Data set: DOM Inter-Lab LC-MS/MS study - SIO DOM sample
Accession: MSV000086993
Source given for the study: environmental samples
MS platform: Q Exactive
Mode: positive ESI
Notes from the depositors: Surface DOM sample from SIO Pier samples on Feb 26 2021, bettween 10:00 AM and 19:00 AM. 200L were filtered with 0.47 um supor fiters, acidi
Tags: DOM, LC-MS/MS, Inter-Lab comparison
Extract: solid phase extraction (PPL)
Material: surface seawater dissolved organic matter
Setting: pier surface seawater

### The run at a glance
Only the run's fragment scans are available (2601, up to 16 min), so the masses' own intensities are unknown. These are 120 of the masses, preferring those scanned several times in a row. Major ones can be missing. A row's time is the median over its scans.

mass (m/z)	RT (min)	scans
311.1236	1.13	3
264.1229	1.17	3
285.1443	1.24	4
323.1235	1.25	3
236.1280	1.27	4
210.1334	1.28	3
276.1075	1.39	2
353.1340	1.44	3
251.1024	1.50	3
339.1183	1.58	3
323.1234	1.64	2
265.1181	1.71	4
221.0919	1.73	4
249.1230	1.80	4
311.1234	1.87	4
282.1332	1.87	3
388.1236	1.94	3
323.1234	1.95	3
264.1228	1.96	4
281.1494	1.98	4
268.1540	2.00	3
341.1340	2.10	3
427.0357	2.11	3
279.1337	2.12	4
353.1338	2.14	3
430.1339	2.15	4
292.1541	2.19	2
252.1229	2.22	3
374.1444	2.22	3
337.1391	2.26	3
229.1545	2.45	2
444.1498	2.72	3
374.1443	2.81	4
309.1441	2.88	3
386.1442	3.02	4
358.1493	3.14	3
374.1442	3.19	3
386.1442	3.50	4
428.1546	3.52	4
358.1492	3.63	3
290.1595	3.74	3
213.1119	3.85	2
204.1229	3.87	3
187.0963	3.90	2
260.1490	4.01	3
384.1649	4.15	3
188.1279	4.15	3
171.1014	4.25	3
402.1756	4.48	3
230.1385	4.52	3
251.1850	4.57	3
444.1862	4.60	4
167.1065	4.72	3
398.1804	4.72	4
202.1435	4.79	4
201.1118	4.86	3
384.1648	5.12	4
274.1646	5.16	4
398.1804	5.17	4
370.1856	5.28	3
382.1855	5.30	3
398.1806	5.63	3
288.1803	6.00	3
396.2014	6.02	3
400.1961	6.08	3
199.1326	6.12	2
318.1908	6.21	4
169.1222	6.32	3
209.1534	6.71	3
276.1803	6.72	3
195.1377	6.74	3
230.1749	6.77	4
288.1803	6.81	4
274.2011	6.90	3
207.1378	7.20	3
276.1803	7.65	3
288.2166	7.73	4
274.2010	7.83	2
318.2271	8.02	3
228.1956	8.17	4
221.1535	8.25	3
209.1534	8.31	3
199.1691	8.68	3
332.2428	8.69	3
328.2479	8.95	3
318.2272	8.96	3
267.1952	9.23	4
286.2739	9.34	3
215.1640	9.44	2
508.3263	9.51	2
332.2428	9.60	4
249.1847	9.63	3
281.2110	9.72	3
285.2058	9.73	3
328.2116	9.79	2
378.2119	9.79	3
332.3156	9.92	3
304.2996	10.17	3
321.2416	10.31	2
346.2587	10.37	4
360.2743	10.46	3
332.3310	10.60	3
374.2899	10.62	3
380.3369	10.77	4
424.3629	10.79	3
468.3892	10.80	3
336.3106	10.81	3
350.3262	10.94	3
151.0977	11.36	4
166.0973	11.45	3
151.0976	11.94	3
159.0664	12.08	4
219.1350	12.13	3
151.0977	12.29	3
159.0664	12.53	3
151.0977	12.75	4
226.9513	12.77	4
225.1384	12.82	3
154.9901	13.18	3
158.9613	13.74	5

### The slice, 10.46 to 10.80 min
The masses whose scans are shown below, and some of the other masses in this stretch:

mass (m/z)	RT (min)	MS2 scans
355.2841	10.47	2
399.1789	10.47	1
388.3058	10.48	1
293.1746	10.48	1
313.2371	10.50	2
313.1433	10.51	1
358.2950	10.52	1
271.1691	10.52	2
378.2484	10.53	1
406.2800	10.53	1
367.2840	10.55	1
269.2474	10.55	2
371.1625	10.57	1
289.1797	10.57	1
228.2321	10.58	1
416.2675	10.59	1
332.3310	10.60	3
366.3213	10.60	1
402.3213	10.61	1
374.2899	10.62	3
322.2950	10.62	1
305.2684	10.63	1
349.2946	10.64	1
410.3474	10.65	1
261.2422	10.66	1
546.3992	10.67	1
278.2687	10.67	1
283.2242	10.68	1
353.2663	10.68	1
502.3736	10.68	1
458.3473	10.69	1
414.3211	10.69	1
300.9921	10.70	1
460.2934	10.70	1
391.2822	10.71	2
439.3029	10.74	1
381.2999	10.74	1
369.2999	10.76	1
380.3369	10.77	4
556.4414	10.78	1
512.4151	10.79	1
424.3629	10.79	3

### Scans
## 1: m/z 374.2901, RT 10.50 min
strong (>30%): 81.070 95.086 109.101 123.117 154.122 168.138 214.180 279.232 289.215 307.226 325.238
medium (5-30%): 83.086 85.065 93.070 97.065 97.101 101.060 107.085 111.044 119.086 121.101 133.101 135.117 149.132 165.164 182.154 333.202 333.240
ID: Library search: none. Ranked ion formulas (unconfirmed): C20H40NO5+ 0.83. If C20H40NO5+: fragment formulas: 325.238 C19H33O4+, 307.226 C19H31O3+, 279.232 C18H31O2+, 214.180 C12H24NO2+, 182.154 C11H20NO+, 168.138 C10H18NO+, 165.164 C12H21+, 154.122 C9H16NO+, 149.132 C11H17+, 135.117 C10H15+, 133.101 C10H13+, 123.117 C9H15+, 119.086 C9H11+, 111.044 C6H7O2+, 109.101 C8H13+, 107.085 C8H11+, 101.060 C5H9O2+, 97.101 C7H13+, 97.065 C6H9O+, 95.086 C7H11+, 93.070 C7H9+, 85.065 C5H9O+, 83.086 C6H11+, 81.070 C6H9+.

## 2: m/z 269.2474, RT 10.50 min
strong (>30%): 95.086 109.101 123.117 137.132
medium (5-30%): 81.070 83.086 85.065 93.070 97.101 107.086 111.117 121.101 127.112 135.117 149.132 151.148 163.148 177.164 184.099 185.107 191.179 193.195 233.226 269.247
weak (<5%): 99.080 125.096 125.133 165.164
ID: Likely formula C17H32O2 ([M+H]+, ion C17H33O2+).
Assigned peaks:
  269.247: C17H33O2+ (precursor)
  233.226: C17H29+ loss of 2 H2O
  193.195: C14H25+ loss of C3H8O2
  191.179: C14H23+
  151.148: C11H19+
  137.132: C10H17+
  135.117: C10H15+
  127.112: C8H15O+
  123.117: C9H15+
  111.117: C8H15+
  109.101: C8H13+
  107.086: C8H11+
  99.080: C6H11O+
  97.101: C7H13+
  95.086: C7H11+
  93.070: C7H9+
  85.065: C5H9O+
  83.086: C6H11+
  81.070: C6H9+

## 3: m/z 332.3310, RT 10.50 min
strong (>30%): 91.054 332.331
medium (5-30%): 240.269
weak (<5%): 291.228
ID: [M]+ of C23H42N; a weak lead is Benzyl-dimethyl-tetradecylammonium, CCCCCCCCCCCCCC[N+](C)(C)Cc1ccccc1 or something close to it. Likely class: Benzene and substituted derivatives.
Ranked candidates for C23H42N [M]+:
  0.32 Benzyl-dimethyl-tetradecylammonium, CCCCCCCCCCCCCC[N+](C)(C)Cc1ccccc1
  0.68 none of these
Assigned peaks:
  332.331: C23H42N+ (precursor)
  240.269: C16H34N+ loss of C7H8
  91.054: C7H7+

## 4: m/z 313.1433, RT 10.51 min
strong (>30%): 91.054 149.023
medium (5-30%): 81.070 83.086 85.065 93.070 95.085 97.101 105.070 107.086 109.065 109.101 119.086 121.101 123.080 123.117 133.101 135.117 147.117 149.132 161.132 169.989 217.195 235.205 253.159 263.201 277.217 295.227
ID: [M+H]+ of C19H20O4; a weak lead is Benzyl butyl phthalate, CCCCOC(=O)c1ccccc1C(=O)OCc1ccccc1 or something close to it.
Ranked candidates for C19H20O4 [M+H]+:
  0.12 Benzyl butyl phthalate, CCCCOC(=O)c1ccccc1C(=O)OCc1ccccc1
  0.88 none of these
Assigned peaks:
  161.132: C12H17+
  149.132: C11H17+
  149.023: C8H5O3+
  147.117: C11H15+
  135.117: C10H15+
  133.101: C10H13+
  123.117: C9H15+
  119.086: C9H11+
  109.101: C8H13+
  109.065: C7H9O+
  107.086: C8H11+
  105.070: C8H9+
  97.101: C7H13+
  95.085: C7H11+
  93.070: C7H9+
  91.054: C7H7+
  85.065: C5H9O+
  83.086: C6H11+
  81.070: C6H9+

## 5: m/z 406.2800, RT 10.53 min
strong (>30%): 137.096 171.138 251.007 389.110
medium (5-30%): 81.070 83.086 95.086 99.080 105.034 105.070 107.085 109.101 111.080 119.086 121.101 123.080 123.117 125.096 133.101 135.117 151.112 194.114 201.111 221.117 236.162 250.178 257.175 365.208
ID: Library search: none. Formula: undetermined. Fragments with one fitting formula: 171.138 C10H19O2+, 151.112 C10H15O+, 137.096 C9H13O+, 135.117 C10H15+, 133.101 C10H13+, 125.096 C8H13O+, 123.117 C9H15+, 119.086 C9H11+, 111.080 C7H11O+, 109.101 C8H13+, 107.085 C8H11+, 105.070 C8H9+, 99.080 C6H11O+, 95.086 C7H11+, 83.086 C6H11+, 81.070 C6H9+.

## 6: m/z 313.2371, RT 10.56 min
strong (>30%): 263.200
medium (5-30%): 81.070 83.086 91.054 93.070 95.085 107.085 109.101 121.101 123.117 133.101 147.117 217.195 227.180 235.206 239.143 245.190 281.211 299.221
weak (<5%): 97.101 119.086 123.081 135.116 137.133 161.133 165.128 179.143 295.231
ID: Tentatively the lipid FA 17:2;O2 methyl ester (C18H32O4, [M+H]+).
Assigned peaks:
  299.221: C17H31O4+ loss of CH2
  281.211: C17H29O3+ loss of CH4O
  263.200: C17H27O2+
  245.190: C17H25O+
  235.206: C16H27O+ loss of C2H6O3
  227.180: C17H23+
  217.195: C16H25+
  179.143: C12H19O+
  165.128: C11H17O+
  161.133: C12H17+
  147.117: C11H15+
  137.133: C10H17+
  135.116: C10H15+
  133.101: C10H13+
  123.117: C9H15+
  119.086: C9H11+
  109.101: C8H13+
  107.085: C8H11+
  97.101: C7H13+
  95.085: C7H11+
  93.070: C7H9+
  91.054: C7H7+
  83.086: C6H11+
  81.070: C6H9+

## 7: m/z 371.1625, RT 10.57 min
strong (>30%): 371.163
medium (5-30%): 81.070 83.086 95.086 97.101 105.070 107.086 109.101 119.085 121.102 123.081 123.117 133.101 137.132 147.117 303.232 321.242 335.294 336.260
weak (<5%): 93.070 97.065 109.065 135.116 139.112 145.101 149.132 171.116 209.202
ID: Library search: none. Formula: undetermined. Fragments with one fitting formula: 149.132 C11H17+, 147.117 C11H15+, 145.101 C11H13+, 139.112 C9H15O+, 137.132 C10H17+, 133.101 C10H13+, 123.117 C9H15+, 119.085 C9H11+, 109.101 C8H13+, 109.065 C7H9O+, 107.086 C8H11+, 105.070 C8H9+, 97.101 C7H13+, 97.065 C6H9O+, 95.086 C7H11+, 93.070 C7H9+, 83.086 C6H11+, 81.070 C6H9+.

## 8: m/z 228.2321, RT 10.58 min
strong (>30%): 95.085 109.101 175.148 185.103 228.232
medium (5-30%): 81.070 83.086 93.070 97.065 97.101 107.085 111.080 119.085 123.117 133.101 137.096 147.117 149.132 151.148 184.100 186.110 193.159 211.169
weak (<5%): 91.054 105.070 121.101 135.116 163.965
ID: Best ion formula, uncertain: C14H30NO+.

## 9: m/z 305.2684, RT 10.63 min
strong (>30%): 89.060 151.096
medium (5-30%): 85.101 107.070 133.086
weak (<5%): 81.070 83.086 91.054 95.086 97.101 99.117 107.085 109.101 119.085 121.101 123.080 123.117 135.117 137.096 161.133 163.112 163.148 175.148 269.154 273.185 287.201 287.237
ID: [M+H]+ of C17H36O4; probably 2-[2-(2-undecoxyethoxy)ethoxy]ethanol, CCCCCCCCCCCOCCOCCOCCO or a near isomer. Likely class: Organooxygen compounds.
Assigned peaks:
  151.096: C6H15O4+
  107.070: C4H11O3+
  85.101: C6H13+

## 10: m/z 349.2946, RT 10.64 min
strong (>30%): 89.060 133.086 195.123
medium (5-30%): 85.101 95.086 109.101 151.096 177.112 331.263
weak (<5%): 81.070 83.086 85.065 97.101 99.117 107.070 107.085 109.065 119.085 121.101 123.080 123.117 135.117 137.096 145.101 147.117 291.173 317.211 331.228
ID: [M+H]+ of C19H40O5; a weak lead is 2-[2-[2-(2-undecoxyethoxy)ethoxy]ethoxy]ethanol, CCCCCCCCCCCOCCOCCOCCOCCO or something close to it. Likely class: Organooxygen compounds.
Assigned peaks:
  195.123: C8H19O5+
  151.096: C6H15O4+
  123.117: C9H15+
  109.101: C8H13+
  107.070: C4H11O3+
  97.101: C7H13+
  95.086: C7H11+
  85.101: C6H13+

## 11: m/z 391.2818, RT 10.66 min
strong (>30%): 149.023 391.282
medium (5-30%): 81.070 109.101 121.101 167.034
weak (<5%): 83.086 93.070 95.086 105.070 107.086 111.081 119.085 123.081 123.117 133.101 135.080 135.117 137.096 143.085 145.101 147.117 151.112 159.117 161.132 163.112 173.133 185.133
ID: Best ion formula, uncertain: C22H40NaO4+.

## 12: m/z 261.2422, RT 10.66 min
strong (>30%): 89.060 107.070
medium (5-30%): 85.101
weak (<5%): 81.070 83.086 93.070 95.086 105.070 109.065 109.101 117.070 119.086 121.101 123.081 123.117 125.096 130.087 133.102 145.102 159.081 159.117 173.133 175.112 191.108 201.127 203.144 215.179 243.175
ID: [M+H]+ of C15H32O3; probably 2-(2-undecoxyethoxy)ethanol, CCCCCCCCCCCOCCOCCO or a near isomer. Likely class: Organooxygen compounds.
Assigned peaks:
  107.070: C4H11O3+
  85.101: C6H13+

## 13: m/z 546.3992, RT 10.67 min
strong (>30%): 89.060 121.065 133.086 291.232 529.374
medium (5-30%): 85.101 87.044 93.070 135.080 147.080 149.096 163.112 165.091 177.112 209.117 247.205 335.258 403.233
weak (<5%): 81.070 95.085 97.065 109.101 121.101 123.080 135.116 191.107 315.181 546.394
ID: [M+NH4]+ of C29H52O8; a weak lead is CCCCCCCCCc1ccc(OCCOCCOCCOCCOCCOCCOCCO)cc1 or something close to it. Likely class: Benzene and substituted derivatives.
Ranked candidates for C29H52O8 [M+NH4]+:
  0.22 CCCCCCCCCc1ccc(OCCOCCOCCOCCOCCOCCOCCO)cc1
  0.18 CCCCCCC(C)(C)c1ccc(OCCOCCOCCOCCOCCOCCOCCO)cc1
  0.60 none of these
Assigned peaks:
  546.394: C29H56NO8+ (precursor)
  529.374: C29H53O8+ loss of NH3
  403.233: C20H35O8+
  291.232: C19H31O2+
  247.205: C17H27O+
  209.117: C12H17O3+
  191.107: C12H15O2+
  165.091: C10H13O2+
  163.112: C11H15O+
  149.096: C10H13O+
  147.080: C10H11O+
  135.080: C9H11O+
  121.065: C8H9O+
  95.085: C7H11+
  93.070: C7H9+
  87.044: C4H7O2+
  85.101: C6H13+

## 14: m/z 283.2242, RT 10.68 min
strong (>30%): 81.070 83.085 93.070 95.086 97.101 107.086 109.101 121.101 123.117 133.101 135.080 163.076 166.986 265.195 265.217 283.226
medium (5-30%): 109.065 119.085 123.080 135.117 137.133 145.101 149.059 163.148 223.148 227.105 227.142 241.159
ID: Elutes with scan 12, and together they fit one molecule, C15H32O3, as [M+H]+ there and [M+Na]+ here. The ion is then C15H32NaO3+.

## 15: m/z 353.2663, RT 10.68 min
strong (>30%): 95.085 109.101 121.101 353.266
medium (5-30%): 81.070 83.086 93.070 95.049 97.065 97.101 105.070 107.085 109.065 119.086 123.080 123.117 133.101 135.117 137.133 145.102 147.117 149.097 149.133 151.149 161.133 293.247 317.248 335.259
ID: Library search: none. Ranked ion formulas (unconfirmed): C19H38NaO4+ 0.11. Fragments with one fitting formula: 151.149 C11H19+, 149.097 C10H13O+, 145.102 C11H13+, 137.133 C10H17+, 135.117 C10H15+, 133.101 C10H13+, 123.117 C9H15+, 109.101 C8H13+, 109.065 C7H9O+, 107.085 C8H11+, 105.070 C8H9+, 97.101 C7H13+, 97.065 C6H9O+, 95.085 C7H11+, 95.049 C6H7O+, 93.070 C7H9+, 83.086 C6H11+, 81.070 C6H9+.

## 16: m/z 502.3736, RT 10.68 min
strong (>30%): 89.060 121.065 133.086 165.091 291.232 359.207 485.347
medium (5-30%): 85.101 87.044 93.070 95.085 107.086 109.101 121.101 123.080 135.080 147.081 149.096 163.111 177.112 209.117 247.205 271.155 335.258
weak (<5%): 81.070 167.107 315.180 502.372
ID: Likely formula C27H48O7 ([M+NH4]+, ion C27H52NO7+). Likely class: Benzene and substituted derivatives.
Ranked candidates for C27H48O7 [M+NH4]+:
  0.21 CCCCCCC(C)(C)c1ccc(OCCOCCOCCOCCOCCOCCO)cc1
  0.14 CCCCCCCCCc1ccc(OCCOCCOCCOCCOCCOCCO)cc1
  0.65 none of these
Assigned peaks:
  502.372: C27H52NO7+ (precursor)
  485.347: C27H49O7+ loss of NH3
  359.207: C18H31O7+
  315.180: C16H27O6+
  271.155: C14H23O5+
  247.205: C17H27O+
  209.117: C12H17O3+
  167.107: C10H15O2+
  165.091: C10H13O2+
  163.111: C11H15O+
  149.096: C10H13O+
  147.081: C10H11O+
  135.080: C9H11O+
  121.065: C8H9O+
  109.101: C8H13+
  107.086: C8H11+
  95.085: C7H11+
  93.070: C7H9+
  87.044: C4H7O2+
  85.101: C6H13+
  81.070: C6H9+

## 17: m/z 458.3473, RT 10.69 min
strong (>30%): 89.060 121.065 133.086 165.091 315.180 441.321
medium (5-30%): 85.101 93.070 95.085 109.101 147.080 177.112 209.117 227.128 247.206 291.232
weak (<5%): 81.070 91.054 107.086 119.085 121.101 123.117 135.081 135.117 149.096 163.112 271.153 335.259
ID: Likely formula C25H44O6 ([M+NH4]+, ion C25H48NO6+). Likely class: Benzene and substituted derivatives.
Ranked candidates for C25H44O6 [M+NH4]+:
  0.28 CCCCCCC(C)(C)c1ccc(OCCOCCOCCOCCOCCO)cc1
  0.14 CCCCCCCCCc1ccc(OCCOCCOCCOCCOCCO)cc1
  0.58 none of these
Assigned peaks:
  441.321: C25H45O6+ loss of NH3
  315.180: C16H27O6+
  247.206: C17H27O+
  227.128: C12H19O4+
  209.117: C12H17O3+
  165.091: C10H13O2+
  149.096: C10H13O+
  147.080: C10H11O+
  121.065: C8H9O+
  109.101: C8H13+
  107.086: C8H11+
  95.085: C7H11+
  93.070: C7H9+
  85.101: C6H13+

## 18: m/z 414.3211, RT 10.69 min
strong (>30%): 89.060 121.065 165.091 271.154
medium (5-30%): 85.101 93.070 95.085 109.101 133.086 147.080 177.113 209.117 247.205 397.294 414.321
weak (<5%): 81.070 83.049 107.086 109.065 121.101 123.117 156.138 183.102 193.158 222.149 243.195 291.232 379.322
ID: Likely formula C23H40O5 ([M+NH4]+, ion C23H44NO5+).
Assigned peaks:
  414.321: C23H44NO5+ (precursor)
  397.294: C23H41O5+ loss of NH3
  271.154: C14H23O5+
  243.195: C14H27O3+
  222.149: C13H20NO2+
  209.117: C12H17O3+
  193.158: C13H21O+
  165.091: C10H13O2+
  147.080: C10H11O+
  121.065: C8H9O+
  109.101: C8H13+
  95.085: C7H11+
  93.070: C7H9+
  85.101: C6H13+
  81.070: C6H9+

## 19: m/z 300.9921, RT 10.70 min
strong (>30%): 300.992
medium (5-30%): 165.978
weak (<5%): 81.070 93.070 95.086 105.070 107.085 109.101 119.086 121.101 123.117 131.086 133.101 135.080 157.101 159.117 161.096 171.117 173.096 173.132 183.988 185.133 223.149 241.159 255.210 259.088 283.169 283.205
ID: Best ion formula, uncertain: C14H9N2S3+. This spectrum alone may not be enough to confirm it.
Ranked candidates for C14H8N2S3 [M+H]+:
  0.05 2-(1,3-benzothiazol-2-ylsulfanyl)-1,3-benzothiazole, c1ccc2sc(Sc3nc4ccccc4s3)nc2c1
  0.05 1-isothiocyanato-4-(4-isothiocyanatophenyl)sulfanylbenzene, S=C=Nc1ccc(Sc2ccc(N=C=S)cc2)cc1
  0.90 none of these
Assigned peaks:
  300.992: C14H9N2S3+ (precursor)
  165.978: C7H4NS2+

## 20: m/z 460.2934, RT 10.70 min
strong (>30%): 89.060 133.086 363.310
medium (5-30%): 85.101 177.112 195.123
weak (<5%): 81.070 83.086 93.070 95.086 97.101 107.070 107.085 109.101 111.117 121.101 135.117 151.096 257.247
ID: [M+NH4]+ of C20H42O8S; probably CCCCCCCCCCCCOCCOCCOCCOCCOS(=O)(=O)O or a near isomer. Likely class: Organic sulfuric acids and derivatives.
Assigned peaks:
  363.310: C20H43O5+ loss of H3NO3S
  195.123: C8H19O5+
  177.112: C8H17O4+
  151.096: C6H15O4+
  133.086: C6H13O3+
  107.070: C4H11O3+
  89.060: C4H9O2+
  85.101: C6H13+

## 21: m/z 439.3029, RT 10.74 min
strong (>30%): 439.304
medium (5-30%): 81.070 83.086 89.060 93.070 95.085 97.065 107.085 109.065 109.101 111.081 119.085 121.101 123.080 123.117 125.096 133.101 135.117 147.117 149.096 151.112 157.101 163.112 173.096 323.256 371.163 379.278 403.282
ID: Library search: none. Ranked ion formulas (unconfirmed): C23H44NaO6+ 0.10. Mass differences fit 2 H2O to 403.282. Fragments with one fitting formula: 163.112 C11H15O+, 157.101 C12H13+, 151.112 C10H15O+, 149.096 C10H13O+, 147.117 C11H15+, 135.117 C10H15+, 133.101 C10H13+, 125.096 C8H13O+, 123.117 C9H15+, 119.085 C9H11+, 111.081 C7H11O+, 109.101 C8H13+, 109.065 C7H9O+, 107.085 C8H11+, 97.065 C6H9O+, 95.085 C7H11+, 93.070 C7H9+, 89.060 C4H9O2+, 83.086 C6H11+, 81.070 C6H9+. Often a marker: 89.060 (polyethylene glycol unit); isomers are possible.

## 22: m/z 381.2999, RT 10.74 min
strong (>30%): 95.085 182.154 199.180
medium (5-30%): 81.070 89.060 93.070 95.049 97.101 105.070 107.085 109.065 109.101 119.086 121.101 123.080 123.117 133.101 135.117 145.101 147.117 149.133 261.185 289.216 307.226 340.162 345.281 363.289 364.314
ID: Best ion formula, uncertain: C23H41O4+.
Assigned peaks:
  363.289: C23H39O3+ loss of H2O
  307.226: C19H31O3+ loss of C4H10O
  149.133: C11H17+
  147.117: C11H15+
  145.101: C11H13+
  135.117: C10H15+
  133.101: C10H13+
  123.117: C9H15+
  119.086: C9H11+
  109.101: C8H13+
  109.065: C7H9O+
  107.085: C8H11+
  105.070: C8H9+
  97.101: C7H13+
  95.085: C7H11+
  95.049: C6H7O+
  93.070: C7H9+
  81.070: C6H9+

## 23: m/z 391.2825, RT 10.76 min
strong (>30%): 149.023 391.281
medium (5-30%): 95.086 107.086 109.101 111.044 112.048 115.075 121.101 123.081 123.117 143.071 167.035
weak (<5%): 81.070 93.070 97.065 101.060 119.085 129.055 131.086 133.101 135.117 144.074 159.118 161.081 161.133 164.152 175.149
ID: The ion is C22H40NaO4+. This ion alone may not settle the call.

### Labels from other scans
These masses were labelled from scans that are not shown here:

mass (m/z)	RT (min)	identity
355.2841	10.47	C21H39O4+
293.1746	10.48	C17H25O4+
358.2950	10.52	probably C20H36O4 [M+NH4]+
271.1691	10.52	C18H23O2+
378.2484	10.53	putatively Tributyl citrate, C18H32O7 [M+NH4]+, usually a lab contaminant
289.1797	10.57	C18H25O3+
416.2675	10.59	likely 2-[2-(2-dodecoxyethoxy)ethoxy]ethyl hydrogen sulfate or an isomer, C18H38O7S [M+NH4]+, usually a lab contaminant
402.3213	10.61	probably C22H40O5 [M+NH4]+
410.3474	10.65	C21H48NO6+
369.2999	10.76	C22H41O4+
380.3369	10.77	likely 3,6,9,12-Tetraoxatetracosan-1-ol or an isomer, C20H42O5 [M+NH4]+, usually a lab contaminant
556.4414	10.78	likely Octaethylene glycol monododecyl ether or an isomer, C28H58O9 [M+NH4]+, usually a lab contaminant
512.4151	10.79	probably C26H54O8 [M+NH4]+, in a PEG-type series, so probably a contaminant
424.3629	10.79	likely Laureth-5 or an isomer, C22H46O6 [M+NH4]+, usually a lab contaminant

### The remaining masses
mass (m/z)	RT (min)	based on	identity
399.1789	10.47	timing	probably [M+K]+ of the molecule that gives 378.2484 (putatively Tributyl citrate), usually a lab contaminant
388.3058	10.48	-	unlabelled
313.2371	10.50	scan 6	tentatively FA 17:2;O2 methyl ester, C18H32O4 [M+H]+
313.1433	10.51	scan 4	tentatively Benzyl butyl phthalate or an isomer, C19H20O4 [M+H]+, usually a lab contaminant
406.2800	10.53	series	probably a PEG-type polymer or detergent, one of a series with steps of C2H4O
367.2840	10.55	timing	probably [M+H-H2O]+ of the molecule that gives 402.3213 (C22H40O5)
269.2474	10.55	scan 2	probably C17H32O2 [M+H]+
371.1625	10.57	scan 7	unlabelled
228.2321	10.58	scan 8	tentatively C14H30NO+
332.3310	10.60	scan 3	tentatively Benzyl-dimethyl-tetradecylammonium or an isomer, C23H42N [M]+, usually a lab contaminant
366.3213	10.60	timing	probably [M+NH4]+ of the molecule that gives 349.2946 (C19H40O5), usually a lab contaminant
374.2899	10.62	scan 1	unlabelled
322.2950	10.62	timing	probably [M+NH4]+ of the molecule that gives 305.2684 (likely 2-[2-(2-undecoxyethoxy)ethoxy]ethanol or an isomer), usually a lab contaminant
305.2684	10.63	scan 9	likely 2-[2-(2-undecoxyethoxy)ethoxy]ethanol or an isomer, C17H36O4 [M+H]+, usually a lab contaminant
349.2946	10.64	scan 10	tentatively 2-[2-[2-(2-undecoxyethoxy)ethoxy]ethoxy]ethanol or an isomer, C19H40O5 [M+H]+, usually a lab contaminant
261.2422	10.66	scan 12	likely 2-(2-undecoxyethoxy)ethanol or an isomer, C15H32O3 [M+H]+, usually a lab contaminant
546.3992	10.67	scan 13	tentatively CCCCCCCCCc1ccc(OCCOCCOCCOCCOCCOCCOCCO)cc1 or an isomer, C29H52O8 [M+NH4]+, usually a lab contaminant
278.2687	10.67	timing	probably [M+NH4]+ of the molecule that gives 261.2422 (likely 2-(2-undecoxyethoxy)ethanol or an isomer), usually a lab contaminant
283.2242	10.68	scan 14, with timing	probably [M+Na]+ of the molecule that gives 261.2422 (likely 2-(2-undecoxyethoxy)ethanol or an isomer), usually a lab contaminant
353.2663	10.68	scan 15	unlabelled
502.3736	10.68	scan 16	probably C27H48O7 [M+NH4]+
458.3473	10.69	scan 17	probably C25H44O6 [M+NH4]+
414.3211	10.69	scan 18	probably C23H40O5 [M+NH4]+
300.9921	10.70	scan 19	tentatively C14H9N2S3+
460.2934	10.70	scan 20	likely CCCCCCCCCCCCOCCOCCOCCOCCOS(=O)(=O)O or an isomer, C20H42O8S [M+NH4]+, usually a lab contaminant
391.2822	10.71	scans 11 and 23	tentatively C22H40NaO4+
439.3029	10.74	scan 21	unlabelled
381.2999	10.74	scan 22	tentatively C23H41O4+

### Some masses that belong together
- At 10.53 min, 2 masses probably come from one molecule, putatively Tributyl citrate (C18H32O7), usually a lab contaminant: 378.2484 [M+NH4]+ and 399.1789 [M+K]+.
- At 10.61 min, 2 masses probably come from one molecule, C22H40O5: 402.3213 [M+NH4]+ and 367.2840 [M+H-H2O]+.
- At 10.63 min, 2 masses probably come from one molecule, likely 2-[2-(2-undecoxyethoxy)ethoxy]ethanol or an isomer (C17H36O4), usually a lab contaminant: 305.2684 [M+H]+ and 322.2950 [M+NH4]+.
- At 10.64 min, 2 masses probably come from one molecule, tentatively 2-[2-[2-(2-undecoxyethoxy)ethoxy]ethoxy]ethanol or an isomer (C19H40O5), usually a lab contaminant: 349.2946 [M+H]+ and 366.3213 [M+NH4]+.
- At 10.66 min, 3 masses probably come from one molecule, likely 2-(2-undecoxyethoxy)ethanol or an isomer (C15H32O3), usually a lab contaminant: 261.2422 [M+H]+, 283.2242 [M+Na]+ and 278.2687 [M+NH4]+.